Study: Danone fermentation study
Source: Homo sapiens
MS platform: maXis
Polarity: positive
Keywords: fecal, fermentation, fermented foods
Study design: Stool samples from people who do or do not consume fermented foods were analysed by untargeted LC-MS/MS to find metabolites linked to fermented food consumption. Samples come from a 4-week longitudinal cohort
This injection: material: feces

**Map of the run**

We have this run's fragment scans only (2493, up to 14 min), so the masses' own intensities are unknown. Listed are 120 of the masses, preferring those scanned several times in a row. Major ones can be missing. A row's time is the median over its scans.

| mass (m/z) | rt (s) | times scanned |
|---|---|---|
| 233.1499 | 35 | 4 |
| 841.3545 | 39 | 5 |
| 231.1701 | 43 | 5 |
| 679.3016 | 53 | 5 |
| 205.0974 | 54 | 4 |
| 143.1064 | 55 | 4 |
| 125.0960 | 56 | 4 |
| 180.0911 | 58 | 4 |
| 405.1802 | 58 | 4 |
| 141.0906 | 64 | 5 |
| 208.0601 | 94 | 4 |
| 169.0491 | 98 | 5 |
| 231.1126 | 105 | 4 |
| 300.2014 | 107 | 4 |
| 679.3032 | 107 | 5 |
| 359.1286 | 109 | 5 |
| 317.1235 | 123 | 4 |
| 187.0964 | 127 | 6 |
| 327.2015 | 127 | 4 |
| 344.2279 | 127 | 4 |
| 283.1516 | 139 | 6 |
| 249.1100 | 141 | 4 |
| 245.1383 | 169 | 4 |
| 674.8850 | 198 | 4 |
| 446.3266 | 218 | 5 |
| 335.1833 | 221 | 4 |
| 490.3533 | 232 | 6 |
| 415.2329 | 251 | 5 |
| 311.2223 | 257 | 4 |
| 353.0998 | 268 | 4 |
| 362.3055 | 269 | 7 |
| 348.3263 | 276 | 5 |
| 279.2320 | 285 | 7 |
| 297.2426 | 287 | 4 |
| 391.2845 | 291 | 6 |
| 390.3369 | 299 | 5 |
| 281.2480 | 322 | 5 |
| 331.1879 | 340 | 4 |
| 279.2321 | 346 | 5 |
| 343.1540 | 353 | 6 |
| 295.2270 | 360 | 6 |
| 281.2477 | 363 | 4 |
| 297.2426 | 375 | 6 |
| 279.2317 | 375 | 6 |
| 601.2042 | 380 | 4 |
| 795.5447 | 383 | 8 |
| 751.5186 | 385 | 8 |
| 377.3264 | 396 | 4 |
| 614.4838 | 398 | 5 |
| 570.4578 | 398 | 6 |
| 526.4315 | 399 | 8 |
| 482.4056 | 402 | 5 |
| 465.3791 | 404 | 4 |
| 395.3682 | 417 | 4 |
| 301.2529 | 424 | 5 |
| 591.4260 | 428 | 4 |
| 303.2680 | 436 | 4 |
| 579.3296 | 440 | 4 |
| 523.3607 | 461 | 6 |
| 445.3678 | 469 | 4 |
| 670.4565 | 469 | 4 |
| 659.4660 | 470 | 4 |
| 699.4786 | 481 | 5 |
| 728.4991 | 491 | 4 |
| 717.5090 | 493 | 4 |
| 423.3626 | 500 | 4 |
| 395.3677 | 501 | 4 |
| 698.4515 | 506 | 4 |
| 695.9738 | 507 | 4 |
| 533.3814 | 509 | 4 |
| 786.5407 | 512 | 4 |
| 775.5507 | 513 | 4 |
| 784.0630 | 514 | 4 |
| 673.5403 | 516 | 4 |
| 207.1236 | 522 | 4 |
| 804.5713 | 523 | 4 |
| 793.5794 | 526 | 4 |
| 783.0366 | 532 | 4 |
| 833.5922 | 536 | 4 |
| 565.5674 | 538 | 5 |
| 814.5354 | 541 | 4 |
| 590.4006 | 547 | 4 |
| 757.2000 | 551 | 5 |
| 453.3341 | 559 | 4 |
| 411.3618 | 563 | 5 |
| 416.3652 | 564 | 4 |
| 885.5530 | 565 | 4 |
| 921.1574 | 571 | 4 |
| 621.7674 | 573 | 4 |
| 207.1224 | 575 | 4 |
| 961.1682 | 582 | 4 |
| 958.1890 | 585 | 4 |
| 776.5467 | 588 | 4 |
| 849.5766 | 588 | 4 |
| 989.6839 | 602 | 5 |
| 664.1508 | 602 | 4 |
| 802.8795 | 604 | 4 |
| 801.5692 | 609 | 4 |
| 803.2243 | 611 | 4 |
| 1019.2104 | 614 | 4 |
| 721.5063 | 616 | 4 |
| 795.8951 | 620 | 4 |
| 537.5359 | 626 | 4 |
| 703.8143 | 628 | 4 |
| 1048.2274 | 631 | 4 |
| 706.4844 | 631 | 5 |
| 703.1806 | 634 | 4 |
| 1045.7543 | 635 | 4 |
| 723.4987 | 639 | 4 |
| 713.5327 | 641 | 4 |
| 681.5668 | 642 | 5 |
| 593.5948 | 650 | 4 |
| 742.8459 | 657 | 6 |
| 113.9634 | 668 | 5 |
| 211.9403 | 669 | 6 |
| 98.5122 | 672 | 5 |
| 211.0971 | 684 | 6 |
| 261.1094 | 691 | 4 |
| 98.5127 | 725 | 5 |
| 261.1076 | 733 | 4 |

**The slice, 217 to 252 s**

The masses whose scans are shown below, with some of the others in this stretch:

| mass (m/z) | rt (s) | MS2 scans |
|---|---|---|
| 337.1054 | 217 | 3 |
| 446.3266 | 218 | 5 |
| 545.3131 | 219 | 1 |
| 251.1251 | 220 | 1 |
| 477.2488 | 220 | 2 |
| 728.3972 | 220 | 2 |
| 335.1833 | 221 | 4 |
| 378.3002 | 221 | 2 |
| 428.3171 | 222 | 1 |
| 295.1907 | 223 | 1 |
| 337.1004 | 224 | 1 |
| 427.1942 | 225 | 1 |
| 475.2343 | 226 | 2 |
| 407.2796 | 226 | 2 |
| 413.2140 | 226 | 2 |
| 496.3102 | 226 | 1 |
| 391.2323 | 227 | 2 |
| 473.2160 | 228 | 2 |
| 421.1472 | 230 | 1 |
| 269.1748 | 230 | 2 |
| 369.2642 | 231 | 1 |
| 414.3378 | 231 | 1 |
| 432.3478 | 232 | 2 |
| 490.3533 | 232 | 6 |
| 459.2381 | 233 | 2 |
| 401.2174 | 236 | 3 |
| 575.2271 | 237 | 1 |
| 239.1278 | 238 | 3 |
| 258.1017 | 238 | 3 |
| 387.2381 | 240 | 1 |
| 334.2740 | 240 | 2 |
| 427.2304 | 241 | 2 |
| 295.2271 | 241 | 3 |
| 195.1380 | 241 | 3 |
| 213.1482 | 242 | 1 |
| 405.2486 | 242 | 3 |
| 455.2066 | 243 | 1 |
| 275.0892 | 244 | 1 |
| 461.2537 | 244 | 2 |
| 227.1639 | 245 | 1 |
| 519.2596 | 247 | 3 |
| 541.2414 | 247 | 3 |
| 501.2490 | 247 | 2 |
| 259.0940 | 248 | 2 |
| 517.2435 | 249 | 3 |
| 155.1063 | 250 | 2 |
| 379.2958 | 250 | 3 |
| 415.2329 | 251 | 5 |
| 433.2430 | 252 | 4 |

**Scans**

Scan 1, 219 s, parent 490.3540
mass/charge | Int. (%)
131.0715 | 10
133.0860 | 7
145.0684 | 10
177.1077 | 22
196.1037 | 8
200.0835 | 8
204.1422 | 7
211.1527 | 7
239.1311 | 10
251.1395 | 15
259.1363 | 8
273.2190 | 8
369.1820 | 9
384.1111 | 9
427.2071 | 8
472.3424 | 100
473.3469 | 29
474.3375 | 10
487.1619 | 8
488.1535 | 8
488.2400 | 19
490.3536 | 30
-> The ion is C29H48NO5+. A better scan would help confirm this.

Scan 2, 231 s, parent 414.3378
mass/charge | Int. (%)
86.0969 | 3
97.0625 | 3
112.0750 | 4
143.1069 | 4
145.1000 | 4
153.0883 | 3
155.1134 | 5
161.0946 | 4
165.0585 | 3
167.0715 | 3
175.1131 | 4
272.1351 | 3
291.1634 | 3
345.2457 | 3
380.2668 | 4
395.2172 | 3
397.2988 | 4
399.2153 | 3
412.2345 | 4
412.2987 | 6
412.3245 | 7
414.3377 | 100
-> Ion formula probably C27H44NO2+. A better scan would help confirm this.

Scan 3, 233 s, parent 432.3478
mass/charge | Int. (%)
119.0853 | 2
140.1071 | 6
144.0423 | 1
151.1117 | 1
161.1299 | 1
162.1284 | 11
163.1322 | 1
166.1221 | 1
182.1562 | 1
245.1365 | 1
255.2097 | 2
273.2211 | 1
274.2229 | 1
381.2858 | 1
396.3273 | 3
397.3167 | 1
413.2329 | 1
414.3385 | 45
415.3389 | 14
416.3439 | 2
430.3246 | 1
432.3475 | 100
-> Ion formula probably C27H46NO3+. A better scan would help confirm this.

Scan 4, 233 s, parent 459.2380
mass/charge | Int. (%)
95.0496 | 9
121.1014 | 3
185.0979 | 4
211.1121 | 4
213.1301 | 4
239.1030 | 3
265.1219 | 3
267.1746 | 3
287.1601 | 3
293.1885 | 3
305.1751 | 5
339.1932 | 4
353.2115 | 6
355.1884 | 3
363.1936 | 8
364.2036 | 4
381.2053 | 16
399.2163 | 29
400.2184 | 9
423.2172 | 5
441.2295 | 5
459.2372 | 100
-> Likely formula C26H34O7 ([M+H]+, ion C26H35O7+). Estimated probability 0.84.
Chance of each structure for C26H34O7 [M+H]+: CC12OC3CC(O1)C1(C)C4C(O)CC5(C)C(c6ccc(=O)oc6)CCC5(O)C4CCC1(C3)O2 (in silico) (0.07); CC(=O)OC1C(c2ccc(=O)oc2)C2(C)CC(O)C3C(CCC4CC(O)CCC43C)C23OC13 (0.06); Hellebrigenin 3-acetate, CC(=O)OC1CCC2(C=O)C3CCC4(C)C(c5ccc(=O)oc5)CCC4(O)C3CCC2(O)C1 (0.03); something else (0.84)
Peak formulas, by exact mass: 459.2372: C26H35O7+ (precursor); 423.2172: C26H31O5+ loss of 2 H2O; 399.2163: C24H31O5+ loss of C2H4O2; 381.2053: C24H29O4+ loss of C2H6O3; 364.2036: C24H28O3+•; 363.1936: C24H27O3+; 353.2115: C23H29O3+; 305.1751: C18H25O4+; 293.1885: C21H25O+; 267.1746: C19H23O+; 265.1219: C18H17O2+; 211.1121: C15H15O+; 121.1014: C9H13+; 95.0496: C6H7O+

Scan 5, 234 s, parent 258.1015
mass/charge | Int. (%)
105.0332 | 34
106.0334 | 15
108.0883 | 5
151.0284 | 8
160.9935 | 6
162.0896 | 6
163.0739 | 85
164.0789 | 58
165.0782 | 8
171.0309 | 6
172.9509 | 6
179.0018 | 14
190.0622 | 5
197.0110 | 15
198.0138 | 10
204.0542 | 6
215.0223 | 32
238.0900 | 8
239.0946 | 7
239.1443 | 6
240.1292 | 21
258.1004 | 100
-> Reads as calcium adduct ion (CaC10H20NO4+). Estimated probability 0.52.

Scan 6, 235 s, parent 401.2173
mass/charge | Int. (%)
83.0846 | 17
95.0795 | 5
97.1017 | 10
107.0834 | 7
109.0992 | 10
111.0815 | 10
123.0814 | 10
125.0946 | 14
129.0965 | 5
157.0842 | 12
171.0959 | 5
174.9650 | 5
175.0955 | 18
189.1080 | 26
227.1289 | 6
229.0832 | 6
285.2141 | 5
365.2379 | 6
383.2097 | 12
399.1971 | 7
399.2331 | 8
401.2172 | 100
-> Ion formula probably C20H33O8+. A better scan would help confirm this.

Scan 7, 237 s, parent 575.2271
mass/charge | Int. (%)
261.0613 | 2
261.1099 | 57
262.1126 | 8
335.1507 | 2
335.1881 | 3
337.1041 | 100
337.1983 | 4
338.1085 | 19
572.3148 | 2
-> Ion formula probably C31H36NaO9+. Estimated probability 0.60.
Peak formulas, by exact mass: 337.1041: C18H18NaO5+; 261.1099: C13H18NaO4+

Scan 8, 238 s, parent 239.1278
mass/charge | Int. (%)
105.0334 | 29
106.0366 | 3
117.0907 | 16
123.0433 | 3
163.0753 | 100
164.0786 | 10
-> Likely formula C13H18O4 ([M+H]+, ion C13H19O4+). Estimated probability 1.00. Class: Benzene and substituted derivatives.
Peak formulas, by exact mass: 163.0753: C10H11O2+ loss of C3H8O2; 117.0907: C6H13O2+; 105.0334: C7H5O+

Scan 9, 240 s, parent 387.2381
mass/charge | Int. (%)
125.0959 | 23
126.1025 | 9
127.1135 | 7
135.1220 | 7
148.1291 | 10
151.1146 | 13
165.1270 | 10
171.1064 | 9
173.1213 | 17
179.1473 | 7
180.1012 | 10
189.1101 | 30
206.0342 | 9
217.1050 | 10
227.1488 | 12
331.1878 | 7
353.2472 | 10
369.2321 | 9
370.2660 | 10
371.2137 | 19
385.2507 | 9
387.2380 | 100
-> Ion formula probably C20H35O7+. A better scan would help confirm this.

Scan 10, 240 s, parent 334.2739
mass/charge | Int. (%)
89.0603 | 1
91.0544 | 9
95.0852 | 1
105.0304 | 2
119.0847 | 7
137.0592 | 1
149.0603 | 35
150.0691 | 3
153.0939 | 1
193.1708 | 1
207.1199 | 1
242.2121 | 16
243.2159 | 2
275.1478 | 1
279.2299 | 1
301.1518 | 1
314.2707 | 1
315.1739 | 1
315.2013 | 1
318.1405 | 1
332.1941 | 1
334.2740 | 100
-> The ion is C21H36NO2+. A better scan would help confirm this. Estimated probability 0.93.
Peak formulas, by exact mass: 334.2740: C21H36NO2+ (precursor); 149.0603: C9H9O2+; 119.0847: C9H11+; 91.0544: C7H7+

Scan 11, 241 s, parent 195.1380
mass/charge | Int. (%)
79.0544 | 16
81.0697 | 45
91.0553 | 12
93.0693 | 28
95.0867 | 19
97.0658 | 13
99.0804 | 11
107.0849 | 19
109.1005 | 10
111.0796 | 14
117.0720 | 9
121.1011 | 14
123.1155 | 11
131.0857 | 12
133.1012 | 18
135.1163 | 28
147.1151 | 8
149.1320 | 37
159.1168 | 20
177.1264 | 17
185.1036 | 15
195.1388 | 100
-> The ion is C12H19O2+. Estimated probability 1.00.
Peak formulas, by exact mass: 195.1388: C12H19O2+ (precursor); 177.1264: C12H17O+ loss of H2O; 159.1168: C12H15+ loss of 2 H2O; 149.1320: C11H17+ loss of CH2O2; 135.1163: C10H15+ loss of C2H4O2; 133.1012: C10H13+ loss of C2H6O2; 131.0857: C10H11+; 121.1011: C9H13+ loss of C3H6O2; 111.0796: C7H11O+ loss of C5H8O; 109.1005: C8H13+ loss of C4H6O2; 107.0849: C8H11+ loss of C4H8O2; 99.0804: C6H11O+ loss of C6H8O; 93.0693: C7H9+; 81.0697: C6H9+; 79.0544: C6H7+

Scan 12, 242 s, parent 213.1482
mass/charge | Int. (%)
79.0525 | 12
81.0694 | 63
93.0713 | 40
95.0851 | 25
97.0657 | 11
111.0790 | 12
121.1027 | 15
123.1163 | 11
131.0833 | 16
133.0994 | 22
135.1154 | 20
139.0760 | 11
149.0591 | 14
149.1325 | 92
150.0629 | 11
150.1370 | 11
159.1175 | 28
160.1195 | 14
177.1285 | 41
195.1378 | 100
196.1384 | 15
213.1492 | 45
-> The ion is C12H21O3+. A better scan would help confirm this. Estimated probability 0.98.
Peak formulas, by exact mass: 213.1492: C12H21O3+ (precursor); 195.1378: C12H19O2+ loss of H2O; 159.1175: C12H15+ loss of 3 H2O; 149.1325: C11H17+ loss of CH2O2 + H2O; 139.0760: C8H11O2+ loss of C4H10O; 123.1163: C9H15+ loss of C3H6O3; 95.0851: C7H11+; 81.0694: C6H9+

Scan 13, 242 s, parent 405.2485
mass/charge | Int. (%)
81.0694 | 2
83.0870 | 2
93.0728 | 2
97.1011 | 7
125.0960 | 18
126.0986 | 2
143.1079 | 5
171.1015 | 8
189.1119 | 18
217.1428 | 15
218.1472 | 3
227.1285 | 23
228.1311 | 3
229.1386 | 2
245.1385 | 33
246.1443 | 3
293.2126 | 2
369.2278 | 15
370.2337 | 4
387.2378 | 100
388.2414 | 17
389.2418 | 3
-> Ion formula probably C20H37O8+.
Peak formulas, by exact mass: 387.2378: C20H35O7+ loss of H2O; 245.1385: C12H21O5+; 217.1428: C11H21O4+; 189.1119: C9H17O4+; 171.1015: C9H15O3+; 125.0960: C8H13O+; 97.1011: C7H13+

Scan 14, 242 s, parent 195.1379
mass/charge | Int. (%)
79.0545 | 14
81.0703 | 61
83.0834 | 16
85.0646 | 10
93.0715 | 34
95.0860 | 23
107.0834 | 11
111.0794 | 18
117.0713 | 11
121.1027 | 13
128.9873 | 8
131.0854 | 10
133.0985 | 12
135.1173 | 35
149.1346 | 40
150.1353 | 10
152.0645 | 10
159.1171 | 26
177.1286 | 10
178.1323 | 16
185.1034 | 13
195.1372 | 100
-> The ion is C12H19O2+.

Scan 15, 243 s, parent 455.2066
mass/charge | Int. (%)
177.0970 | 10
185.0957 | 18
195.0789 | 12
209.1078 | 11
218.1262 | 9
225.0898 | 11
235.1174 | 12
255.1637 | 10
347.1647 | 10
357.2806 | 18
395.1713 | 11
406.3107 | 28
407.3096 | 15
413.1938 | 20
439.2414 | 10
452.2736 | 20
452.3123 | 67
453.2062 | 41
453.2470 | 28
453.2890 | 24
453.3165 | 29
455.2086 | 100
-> No annotation.

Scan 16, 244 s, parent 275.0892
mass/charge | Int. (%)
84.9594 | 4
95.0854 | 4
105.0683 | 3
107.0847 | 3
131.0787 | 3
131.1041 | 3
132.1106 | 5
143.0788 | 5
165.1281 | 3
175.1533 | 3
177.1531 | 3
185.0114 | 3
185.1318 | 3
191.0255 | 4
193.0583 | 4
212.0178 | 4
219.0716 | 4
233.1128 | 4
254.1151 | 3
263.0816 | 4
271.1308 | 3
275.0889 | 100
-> Ion formula probably C13H16NaO5+. Another ion of the same compound would help confirm this.

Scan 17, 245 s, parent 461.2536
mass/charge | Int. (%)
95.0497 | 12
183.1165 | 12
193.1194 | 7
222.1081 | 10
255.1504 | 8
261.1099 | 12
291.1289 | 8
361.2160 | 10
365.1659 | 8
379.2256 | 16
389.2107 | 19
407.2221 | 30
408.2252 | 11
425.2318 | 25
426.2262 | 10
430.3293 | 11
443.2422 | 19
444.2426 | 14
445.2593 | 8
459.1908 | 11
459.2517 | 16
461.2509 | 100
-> The ion is C26H37O7+.

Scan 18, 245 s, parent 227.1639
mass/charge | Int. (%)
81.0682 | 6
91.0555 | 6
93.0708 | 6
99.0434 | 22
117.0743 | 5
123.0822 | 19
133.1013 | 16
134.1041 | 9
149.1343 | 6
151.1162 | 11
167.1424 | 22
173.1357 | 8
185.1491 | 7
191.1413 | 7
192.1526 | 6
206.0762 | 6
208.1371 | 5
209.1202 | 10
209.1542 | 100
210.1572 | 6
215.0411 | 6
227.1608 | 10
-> Likely formula C13H22O3 ([M+H]+, ion C13H23O3+).

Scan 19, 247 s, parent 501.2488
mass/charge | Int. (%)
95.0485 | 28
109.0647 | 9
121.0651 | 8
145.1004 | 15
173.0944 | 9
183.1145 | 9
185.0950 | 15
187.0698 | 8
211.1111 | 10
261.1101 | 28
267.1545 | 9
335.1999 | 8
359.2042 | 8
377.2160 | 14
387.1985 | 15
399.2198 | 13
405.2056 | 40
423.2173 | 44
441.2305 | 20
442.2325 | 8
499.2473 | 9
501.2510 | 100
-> Small ions: 121.0651 C8H9O+, 109.0647 C7H9O+, 95.0485 C6H7O+.

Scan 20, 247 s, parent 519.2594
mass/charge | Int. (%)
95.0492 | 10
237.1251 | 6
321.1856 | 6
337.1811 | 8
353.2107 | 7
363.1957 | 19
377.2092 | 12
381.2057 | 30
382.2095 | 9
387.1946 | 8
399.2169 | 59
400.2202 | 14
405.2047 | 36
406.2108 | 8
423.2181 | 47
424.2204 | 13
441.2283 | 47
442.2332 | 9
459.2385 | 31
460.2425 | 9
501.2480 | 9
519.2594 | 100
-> Likely formula C28H38O9 ([M+H]+, ion C28H39O9+).

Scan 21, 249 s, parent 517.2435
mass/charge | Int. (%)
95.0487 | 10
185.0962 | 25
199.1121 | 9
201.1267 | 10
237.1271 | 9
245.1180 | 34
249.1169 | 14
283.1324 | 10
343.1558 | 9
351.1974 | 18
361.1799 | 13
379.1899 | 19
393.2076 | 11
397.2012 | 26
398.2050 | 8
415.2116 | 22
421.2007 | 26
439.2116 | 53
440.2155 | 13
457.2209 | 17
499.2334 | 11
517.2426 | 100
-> Likely formula C28H36O9 ([M+H]+, ion C28H37O9+). Estimated probability 0.95.
Peak formulas, by exact mass: 517.2426: C28H37O9+ (precursor); 499.2334: C28H35O8+ loss of H2O; 457.2209: C26H33O7+ loss of C2H4O2; 439.2116: C26H31O6+ loss of C2H6O3; 421.2007: C26H29O5+; 415.2116: C24H31O6+; 397.2012: C24H29O5+; 379.1899: C24H27O4+; 283.1324: C18H19O3+; 237.1271: C17H17O+; 201.1267: C14H17O+; 199.1121: C14H15O+; 185.0962: C13H13O+; 95.0487: C6H7O+

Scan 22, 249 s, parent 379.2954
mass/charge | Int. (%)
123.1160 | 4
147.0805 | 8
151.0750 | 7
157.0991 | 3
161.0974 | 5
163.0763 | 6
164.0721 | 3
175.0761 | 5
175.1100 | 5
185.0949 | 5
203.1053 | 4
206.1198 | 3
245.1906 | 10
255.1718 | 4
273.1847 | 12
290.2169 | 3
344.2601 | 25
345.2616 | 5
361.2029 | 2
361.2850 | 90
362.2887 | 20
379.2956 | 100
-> The ion is C22H39N2O3+. A better scan would help confirm this. Estimated probability 0.92.
Peak formulas, by exact mass: 379.2956: C22H39N2O3+ (precursor); 361.2850: C22H37N2O2+ loss of H2O; 185.0949: C13H13O+; 151.0750: C9H11O2+; 147.0805: C10H11O+

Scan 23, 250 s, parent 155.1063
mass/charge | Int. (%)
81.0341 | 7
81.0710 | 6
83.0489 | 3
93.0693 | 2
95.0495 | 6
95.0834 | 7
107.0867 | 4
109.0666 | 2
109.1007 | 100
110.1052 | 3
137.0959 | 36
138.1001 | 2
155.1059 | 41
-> Likely formula C9H14O2 ([M+H]+, ion C9H15O2+). Estimated probability 0.98.
Chance of each structure for C9H14O2 [M+H]+: 2-nonen-4-olide, CCCCCC1C=CC(=O)O1 (0.43); 2-butan-2-yl-2,3-dihydropyran-6-one, CCC(C)C1CC=CC(=O)O1 (0.05); 2-butyl-3-methyl-2H-furan-5-one, CCCCC1OC(=O)C=C1C (0.03); something else (0.49)
Peak formulas, by exact mass: 155.1059: C9H15O2+ (precursor); 137.0959: C9H13O+ loss of H2O; 109.1007: C8H13+ loss of CH2O2; 95.0495: C6H7O+ loss of C3H8O; 81.0341: C5H5O+ loss of C4H10O

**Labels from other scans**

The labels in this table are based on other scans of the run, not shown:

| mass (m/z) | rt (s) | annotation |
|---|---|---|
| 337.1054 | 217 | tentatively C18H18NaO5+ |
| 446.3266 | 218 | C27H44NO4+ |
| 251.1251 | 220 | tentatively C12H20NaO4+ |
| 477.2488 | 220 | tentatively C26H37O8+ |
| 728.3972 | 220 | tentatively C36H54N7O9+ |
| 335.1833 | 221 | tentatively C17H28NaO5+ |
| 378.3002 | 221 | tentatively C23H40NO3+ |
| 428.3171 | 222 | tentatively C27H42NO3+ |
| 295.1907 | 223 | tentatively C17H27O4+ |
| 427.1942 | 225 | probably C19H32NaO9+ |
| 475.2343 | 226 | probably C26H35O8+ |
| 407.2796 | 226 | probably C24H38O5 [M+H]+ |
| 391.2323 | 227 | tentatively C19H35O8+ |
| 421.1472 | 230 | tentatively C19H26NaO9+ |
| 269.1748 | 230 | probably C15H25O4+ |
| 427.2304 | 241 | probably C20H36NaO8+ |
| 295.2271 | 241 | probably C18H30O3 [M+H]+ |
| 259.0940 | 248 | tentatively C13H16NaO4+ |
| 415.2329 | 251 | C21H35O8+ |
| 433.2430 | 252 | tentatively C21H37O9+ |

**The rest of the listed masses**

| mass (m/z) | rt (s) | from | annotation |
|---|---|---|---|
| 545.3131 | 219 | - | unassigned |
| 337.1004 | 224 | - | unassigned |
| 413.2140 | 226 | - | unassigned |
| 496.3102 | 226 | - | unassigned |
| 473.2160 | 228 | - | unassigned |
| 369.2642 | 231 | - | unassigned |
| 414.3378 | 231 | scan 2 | tentatively C27H44NO2+ |
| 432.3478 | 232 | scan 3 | tentatively C27H46NO3+ |
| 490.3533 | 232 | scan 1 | probably C29H48NO5+ |
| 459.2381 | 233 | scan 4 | probably C26H34O7 [M+H]+ |
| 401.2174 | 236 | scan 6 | tentatively C20H33O8+ |
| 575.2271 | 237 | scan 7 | tentatively C31H36NaO9+ |
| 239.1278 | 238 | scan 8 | probably C13H18O4 [M+H]+ |
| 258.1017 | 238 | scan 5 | probably a calcium adduct ion |
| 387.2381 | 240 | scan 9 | tentatively C20H35O7+ |
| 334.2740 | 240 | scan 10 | probably C21H36NO2+ |
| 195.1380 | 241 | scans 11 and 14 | C12H19O2+ |
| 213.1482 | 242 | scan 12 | probably C12H21O3+ |
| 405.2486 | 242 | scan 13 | tentatively C20H37O8+ |
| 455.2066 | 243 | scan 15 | unassigned |
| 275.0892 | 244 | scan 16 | tentatively C13H16NaO5+ |
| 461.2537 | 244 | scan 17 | probably C26H37O7+ |
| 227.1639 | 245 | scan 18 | probably C13H22O3 [M+H]+ |
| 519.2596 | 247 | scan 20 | probably C28H38O9 [M+H]+ |
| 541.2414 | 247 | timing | probably [M+Na]+ of the molecule that gives 519.2596 (C28H38O9) |
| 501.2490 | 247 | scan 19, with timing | probably [M+H-H2O]+ of the molecule that gives 519.2596 (C28H38O9) |
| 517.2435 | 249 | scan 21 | probably C28H36O9 [M+H]+ |
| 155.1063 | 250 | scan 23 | probably C9H14O2 [M+H]+ |
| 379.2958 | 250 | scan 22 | probably C22H39N2O3+ |

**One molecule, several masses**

- At 247 s, 3 masses probably come from one molecule, C28H38O9: 519.2596 [M+H]+, 541.2414 [M+Na]+ and 501.2490 [M+H-H2O]+.